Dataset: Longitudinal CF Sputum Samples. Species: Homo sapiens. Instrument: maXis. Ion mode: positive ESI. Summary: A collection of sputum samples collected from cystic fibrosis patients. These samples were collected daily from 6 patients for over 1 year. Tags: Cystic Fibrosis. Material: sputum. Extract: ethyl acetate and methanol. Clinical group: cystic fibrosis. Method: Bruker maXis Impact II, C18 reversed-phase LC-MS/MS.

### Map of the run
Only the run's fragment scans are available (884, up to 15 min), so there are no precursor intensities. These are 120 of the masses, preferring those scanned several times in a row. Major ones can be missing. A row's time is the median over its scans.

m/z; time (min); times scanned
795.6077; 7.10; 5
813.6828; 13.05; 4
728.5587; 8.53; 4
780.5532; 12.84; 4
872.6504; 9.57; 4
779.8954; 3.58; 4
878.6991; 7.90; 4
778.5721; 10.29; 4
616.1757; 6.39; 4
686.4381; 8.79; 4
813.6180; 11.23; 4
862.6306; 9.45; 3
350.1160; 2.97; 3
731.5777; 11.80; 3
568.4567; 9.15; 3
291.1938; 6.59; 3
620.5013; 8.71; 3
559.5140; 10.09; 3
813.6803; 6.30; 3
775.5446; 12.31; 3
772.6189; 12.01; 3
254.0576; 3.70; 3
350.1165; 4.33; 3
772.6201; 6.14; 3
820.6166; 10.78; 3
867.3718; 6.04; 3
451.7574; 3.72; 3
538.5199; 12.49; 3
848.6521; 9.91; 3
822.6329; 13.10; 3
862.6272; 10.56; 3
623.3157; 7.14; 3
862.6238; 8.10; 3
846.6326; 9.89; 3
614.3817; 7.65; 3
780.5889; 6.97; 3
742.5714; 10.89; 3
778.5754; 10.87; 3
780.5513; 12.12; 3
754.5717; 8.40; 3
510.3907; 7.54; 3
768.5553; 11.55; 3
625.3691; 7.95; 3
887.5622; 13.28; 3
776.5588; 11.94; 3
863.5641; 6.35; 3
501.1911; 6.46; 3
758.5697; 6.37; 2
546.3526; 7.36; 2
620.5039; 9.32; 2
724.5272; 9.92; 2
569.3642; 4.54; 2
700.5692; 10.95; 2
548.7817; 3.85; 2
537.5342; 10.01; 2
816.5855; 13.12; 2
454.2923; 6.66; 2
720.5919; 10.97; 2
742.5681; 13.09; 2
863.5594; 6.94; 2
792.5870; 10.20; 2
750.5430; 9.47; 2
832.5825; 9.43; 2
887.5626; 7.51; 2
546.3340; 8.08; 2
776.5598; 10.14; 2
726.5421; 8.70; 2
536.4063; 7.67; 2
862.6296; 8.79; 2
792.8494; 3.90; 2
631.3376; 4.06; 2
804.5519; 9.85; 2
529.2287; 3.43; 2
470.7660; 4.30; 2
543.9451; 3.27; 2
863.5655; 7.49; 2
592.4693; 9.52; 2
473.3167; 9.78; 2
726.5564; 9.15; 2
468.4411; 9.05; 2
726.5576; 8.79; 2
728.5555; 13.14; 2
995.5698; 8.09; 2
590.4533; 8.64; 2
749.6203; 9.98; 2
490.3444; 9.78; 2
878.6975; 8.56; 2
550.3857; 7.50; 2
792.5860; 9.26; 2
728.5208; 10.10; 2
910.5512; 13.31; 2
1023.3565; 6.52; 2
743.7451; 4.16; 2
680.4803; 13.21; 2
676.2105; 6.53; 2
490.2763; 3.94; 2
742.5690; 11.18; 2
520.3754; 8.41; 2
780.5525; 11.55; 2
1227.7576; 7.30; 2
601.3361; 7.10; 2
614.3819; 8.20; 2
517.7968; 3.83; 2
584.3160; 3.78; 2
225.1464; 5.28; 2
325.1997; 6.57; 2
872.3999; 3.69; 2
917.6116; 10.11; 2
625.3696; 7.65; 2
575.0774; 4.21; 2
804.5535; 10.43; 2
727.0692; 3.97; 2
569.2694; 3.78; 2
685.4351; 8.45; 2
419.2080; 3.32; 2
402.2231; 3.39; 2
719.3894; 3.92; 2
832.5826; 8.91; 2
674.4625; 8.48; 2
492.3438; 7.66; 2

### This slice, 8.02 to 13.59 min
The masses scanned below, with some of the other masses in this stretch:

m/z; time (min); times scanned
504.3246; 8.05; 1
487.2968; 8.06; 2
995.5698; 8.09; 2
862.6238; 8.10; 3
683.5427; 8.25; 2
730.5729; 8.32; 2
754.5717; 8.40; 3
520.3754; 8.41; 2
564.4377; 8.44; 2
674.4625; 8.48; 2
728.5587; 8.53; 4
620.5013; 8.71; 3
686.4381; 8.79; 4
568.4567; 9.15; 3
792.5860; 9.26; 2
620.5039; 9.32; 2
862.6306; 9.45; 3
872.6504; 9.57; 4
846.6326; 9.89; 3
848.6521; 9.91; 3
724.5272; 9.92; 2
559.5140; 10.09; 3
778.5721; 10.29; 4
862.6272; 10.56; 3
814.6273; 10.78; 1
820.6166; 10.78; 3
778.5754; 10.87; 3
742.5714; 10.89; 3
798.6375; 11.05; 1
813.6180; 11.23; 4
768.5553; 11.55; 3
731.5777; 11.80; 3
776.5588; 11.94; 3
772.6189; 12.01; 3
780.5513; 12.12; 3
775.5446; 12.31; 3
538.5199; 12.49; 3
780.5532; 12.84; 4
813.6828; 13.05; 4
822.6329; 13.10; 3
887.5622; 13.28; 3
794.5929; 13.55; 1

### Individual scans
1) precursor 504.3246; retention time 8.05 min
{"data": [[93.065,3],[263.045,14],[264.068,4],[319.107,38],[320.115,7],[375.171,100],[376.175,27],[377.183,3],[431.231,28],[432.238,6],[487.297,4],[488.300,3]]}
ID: [M+NH4]+ of C29H43O4P; best candidate, uncertain: CC(C)(C)c1cc2c(c(C(C)(C)C)c1)OP(=O)(O)Oc1c(cc(C(C)(C)C)cc1C(C)(C)C)C2.
Peak formulas, by exact mass:
431.231 = C25H36O4P+
375.171 = C21H28O4P+
319.107 = C17H20O4P+
263.045 = C13H12O4P+
Structure candidates for C29H43O4P [M+NH4]+, most likely first:
CC(C)(C)c1cc2c(c(C(C)(C)C)c1)OP(=O)(O)Oc1c(cc(C(C)(C)C)cc1C(C)(C)C)C2 (59%)
other (41%)

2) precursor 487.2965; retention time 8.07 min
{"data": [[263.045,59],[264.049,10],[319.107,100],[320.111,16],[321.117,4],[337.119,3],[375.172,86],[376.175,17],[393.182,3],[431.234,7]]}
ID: Appears at about the same time as scan 1, and the two masses fit one molecule, C29H43O4P, as [M+NH4]+ there and [M+H]+ here. So this ion is probably C29H44O4P+.
Peak formulas, by exact mass:
431.234 = C25H36O4P+
375.172 = C21H28O4P+
319.107 = C17H20O4P+
263.045 = C13H12O4P+
Structure candidates for C29H43O4P [M+H]+, most likely first:
CC(C)(C)c1cc2c(c(C(C)(C)C)c1)OP(=O)(O)Oc1c(cc(C(C)(C)C)cc1C(C)(C)C)C2 (50%)
CC(C)(C)c1ccc2c(C(C)(C)C)c1Cc1c(C(C)(C)C)ccc(c1C(C)(C)C)OP(=O)(O)O2 (4%)
COP1(=O)Oc2c(cc(C(C)(C)C)cc2C(C)(C)C)-c2cc(C(C)(C)C)cc(C(C)(C)C)c2O1 (4%)
CC(C)(C)c1cc2c(c(C(C)(C)C)c1)Cc1c(cc(C(C)(C)C)cc1C(C)(C)C)OP(=O)(O)O2 (4%)
other (38%)

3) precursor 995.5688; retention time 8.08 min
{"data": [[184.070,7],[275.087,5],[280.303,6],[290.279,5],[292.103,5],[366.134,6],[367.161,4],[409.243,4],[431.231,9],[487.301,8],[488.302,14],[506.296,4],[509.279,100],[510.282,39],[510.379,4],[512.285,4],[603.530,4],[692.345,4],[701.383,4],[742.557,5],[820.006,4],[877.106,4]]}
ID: Comes out with scan 1, and together they fit one molecule, C29H43O4P, as [M+NH4]+ there and [2M+Na]+ here. So this ion is probably C58H86NaO8P2+.

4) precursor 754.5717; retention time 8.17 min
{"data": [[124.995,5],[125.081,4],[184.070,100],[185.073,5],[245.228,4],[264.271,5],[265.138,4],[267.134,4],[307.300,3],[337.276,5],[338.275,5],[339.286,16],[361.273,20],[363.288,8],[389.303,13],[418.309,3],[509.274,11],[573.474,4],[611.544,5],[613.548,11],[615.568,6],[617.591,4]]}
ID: Tentative composition C43H81NO7P+.

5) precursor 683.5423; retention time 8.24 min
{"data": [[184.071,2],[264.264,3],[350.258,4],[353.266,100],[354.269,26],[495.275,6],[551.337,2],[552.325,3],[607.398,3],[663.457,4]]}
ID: Ion formula C38H76NaO8+; adduct and structure open.

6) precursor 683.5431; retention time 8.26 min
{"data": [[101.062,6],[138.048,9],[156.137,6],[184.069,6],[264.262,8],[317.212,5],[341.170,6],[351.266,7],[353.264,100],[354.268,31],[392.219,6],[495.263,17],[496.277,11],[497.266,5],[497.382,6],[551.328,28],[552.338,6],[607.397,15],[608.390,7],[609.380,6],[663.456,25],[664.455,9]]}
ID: Ion formula C38H76NaO8+; adduct and structure open. A better scan would help confirm this. Much of the strong signal is not assigned to this ion.

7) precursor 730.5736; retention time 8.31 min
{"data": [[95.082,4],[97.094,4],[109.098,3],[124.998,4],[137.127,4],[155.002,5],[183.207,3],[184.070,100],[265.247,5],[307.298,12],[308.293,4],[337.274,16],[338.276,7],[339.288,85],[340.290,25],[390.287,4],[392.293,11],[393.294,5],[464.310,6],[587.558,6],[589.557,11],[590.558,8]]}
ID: Ion formula C41H81NO7P+; adduct and structure open. Class: Glycerophospholipids.
Peak formulas, by exact mass:
590.558 = C35H77NO3P+
589.557 = C39H73O3+
464.310 = C23H47NO6P+
339.288 = C21H39O3+
337.274 = C21H37O3+
307.298 = C21H39O+

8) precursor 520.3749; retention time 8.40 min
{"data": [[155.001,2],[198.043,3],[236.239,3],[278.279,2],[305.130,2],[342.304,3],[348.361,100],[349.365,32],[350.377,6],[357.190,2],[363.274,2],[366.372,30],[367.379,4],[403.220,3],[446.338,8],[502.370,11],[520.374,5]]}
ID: Likely the lipid LPE O-22:2 (C27H54NO6P, [M+H]+). A better scan would help confirm this.
Peak formulas, by exact mass:
520.374 = C27H55NO6P+ (precursor)
446.338 = C24H49NO4P+
366.372 = C24H48NO+
350.377 = C24H48N+
348.361 = C24H46N+

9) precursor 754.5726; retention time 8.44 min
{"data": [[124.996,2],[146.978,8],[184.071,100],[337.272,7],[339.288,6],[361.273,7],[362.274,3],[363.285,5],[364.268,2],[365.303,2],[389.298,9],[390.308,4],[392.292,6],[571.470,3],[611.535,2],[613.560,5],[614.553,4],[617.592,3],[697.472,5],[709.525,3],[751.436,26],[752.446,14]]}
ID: Tentative composition C43H81NO7P+.

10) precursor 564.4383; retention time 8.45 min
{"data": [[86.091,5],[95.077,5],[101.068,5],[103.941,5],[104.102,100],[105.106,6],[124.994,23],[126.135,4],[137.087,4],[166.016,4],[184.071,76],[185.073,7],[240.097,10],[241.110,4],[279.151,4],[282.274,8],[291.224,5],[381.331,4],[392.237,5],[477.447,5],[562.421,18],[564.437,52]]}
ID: Tentative composition C30H63NO6P+. A better scan would help confirm this. Much of the strong signal is not assigned to this ion.

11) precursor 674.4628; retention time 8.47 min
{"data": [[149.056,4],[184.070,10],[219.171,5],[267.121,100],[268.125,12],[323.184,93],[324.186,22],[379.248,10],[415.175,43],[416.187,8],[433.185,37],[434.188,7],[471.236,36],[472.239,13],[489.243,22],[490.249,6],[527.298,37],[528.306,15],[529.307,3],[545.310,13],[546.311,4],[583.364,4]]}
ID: [M+NH4]+ of C39H60O8, probably CC(C)(C)c1cc(CCC(=O)OCC(CO)(CO)COC(=O)CCc2cc(C(C)(C)C)c(O)c(C(C)(C)C)c2)cc(C(C)(C)C)c1O.
Peak formulas, by exact mass:
545.310 = C31H45O8+
489.243 = C27H37O8+
433.185 = C23H29O8+
379.248 = C22H35O5+
323.184 = C18H27O5+
267.121 = C14H19O5+
Structure candidates for C39H60O8 [M+NH4]+, most likely first:
CC(C)(C)c1cc(CCC(=O)OCC(CO)(CO)COC(=O)CCc2cc(C(C)(C)C)c(O)c(C(C)(C)C)c2)cc(C(C)(C)C)c1O (78%)
other (22%)

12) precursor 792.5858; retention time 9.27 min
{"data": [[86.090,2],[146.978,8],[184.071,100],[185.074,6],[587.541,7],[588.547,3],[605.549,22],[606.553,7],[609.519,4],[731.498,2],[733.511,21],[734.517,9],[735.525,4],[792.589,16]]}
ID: Formula only (level 4): ion C44H84NNaO7P+; adduct uncertain.
Peak formulas, by exact mass:
792.589 = C44H84NNaO7P+ (precursor)
735.525 = C41H77NaO7P+
733.511 = C41H75NaO7P+

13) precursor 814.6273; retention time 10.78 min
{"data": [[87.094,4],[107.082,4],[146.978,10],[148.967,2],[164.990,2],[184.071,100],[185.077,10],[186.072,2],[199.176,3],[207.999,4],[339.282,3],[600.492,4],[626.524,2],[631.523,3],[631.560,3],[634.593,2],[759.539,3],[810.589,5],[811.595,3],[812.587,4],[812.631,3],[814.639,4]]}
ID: Likely formula C46H88NO8P ([M+H]+, ion C46H89NO8P+). Class: Glycerophospholipids.
Peak formulas, by exact mass:
814.639 = C46H89NO8P+ (precursor)
207.999 = C5H7NO6P+

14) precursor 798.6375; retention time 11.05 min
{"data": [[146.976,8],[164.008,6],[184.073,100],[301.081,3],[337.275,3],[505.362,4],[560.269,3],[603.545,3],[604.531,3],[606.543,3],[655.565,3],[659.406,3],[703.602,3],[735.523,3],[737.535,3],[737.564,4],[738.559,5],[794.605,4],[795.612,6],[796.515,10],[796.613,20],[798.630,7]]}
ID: Likely formula C46H88NO7P ([M+H]+, ion C46H89NO7P+). Class: Glycerophospholipids.

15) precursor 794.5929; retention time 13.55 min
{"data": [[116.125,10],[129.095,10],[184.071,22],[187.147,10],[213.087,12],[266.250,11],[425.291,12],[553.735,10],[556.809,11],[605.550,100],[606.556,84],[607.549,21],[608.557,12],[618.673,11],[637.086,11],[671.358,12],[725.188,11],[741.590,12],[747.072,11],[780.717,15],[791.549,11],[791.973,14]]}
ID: The ion is best explained as C42H85NO10P+.
Peak formulas, by exact mass:
606.556 = C35H77NO4P+
605.550 = C39H73O4+
425.291 = C24H41O6+
213.087 = C7H18O5P+
187.147 = C14H19+

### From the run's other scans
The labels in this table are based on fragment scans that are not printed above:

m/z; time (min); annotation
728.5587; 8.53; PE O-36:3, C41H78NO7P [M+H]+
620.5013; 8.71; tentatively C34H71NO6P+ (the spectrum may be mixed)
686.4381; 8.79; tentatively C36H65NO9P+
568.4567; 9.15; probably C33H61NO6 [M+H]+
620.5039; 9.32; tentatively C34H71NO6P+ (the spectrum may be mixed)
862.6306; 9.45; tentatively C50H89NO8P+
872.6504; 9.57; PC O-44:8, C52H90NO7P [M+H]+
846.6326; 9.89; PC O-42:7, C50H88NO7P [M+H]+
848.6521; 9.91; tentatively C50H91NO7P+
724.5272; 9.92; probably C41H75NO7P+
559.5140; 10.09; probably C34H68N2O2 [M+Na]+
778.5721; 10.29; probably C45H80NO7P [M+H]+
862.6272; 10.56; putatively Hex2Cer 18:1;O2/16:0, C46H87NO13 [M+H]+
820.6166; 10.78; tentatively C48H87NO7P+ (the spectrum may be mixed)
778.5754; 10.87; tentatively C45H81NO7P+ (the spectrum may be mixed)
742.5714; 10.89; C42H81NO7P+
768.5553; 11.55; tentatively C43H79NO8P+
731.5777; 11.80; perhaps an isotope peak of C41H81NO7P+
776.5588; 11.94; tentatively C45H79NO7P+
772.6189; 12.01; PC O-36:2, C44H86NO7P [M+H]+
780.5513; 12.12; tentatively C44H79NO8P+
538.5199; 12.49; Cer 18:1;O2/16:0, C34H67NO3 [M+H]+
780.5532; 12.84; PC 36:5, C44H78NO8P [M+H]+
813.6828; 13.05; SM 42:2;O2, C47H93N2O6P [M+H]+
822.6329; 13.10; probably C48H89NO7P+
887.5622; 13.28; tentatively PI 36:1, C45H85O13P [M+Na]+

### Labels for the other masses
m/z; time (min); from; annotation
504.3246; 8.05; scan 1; tentatively CC(C)(C)c1cc2c(c(C(C)(C)C)c1)OP(=O)(O)Oc1c(cc(C(C)(C)C)cc1C(C)(C)C)C2, C29H43O4P [M+NH4]+, usually a lab contaminant
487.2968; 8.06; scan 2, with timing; probably [M+H]+ of the molecule that gives 504.3246 (C29H43O4P), usually a lab contaminant
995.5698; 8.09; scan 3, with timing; probably [2M+Na]+ of the molecule that gives 504.3246 (C29H43O4P), usually a lab contaminant
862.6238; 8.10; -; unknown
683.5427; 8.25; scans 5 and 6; C38H76NaO8+
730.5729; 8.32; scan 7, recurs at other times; C41H81NO7P+ (perhaps background, or a peak's tail)
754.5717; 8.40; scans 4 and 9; tentatively C43H81NO7P+
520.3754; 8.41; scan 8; likely LPE O-22:2, C27H54NO6P [M+H]+
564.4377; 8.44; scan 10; tentatively C30H63NO6P+ (the spectrum may be mixed)
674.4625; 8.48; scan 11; likely CC(C)(C)c1cc(CCC(=O)OCC(CO)(CO)COC(=O)CCc2cc(C(C)(C)C)c(O)c(C(C)(C)C)c2)cc(C(C)(C)C)c1O, C39H60O8 [M+NH4]+, usually a lab contaminant
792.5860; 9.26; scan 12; C44H84NNaO7P+
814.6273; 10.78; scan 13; probably C46H88NO8P [M+H]+
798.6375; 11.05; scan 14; probably C46H88NO7P [M+H]+
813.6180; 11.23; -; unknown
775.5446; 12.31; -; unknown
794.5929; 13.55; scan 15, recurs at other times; C42H85NO10P+ (perhaps background, or a peak's tail)

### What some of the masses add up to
- At 8.05 min, 3 masses probably come from one molecule, tentatively CC(C)(C)c1cc2c(c(C(C)(C)C)c1)OP(=O)(O)Oc1c(cc(C(C)(C)C)cc1C(C)(C)C)C2 (C29H43O4P), usually a lab contaminant: 504.3246 [M+NH4]+, 487.2968 [M+H]+ and 995.5698 [2M+Na]+.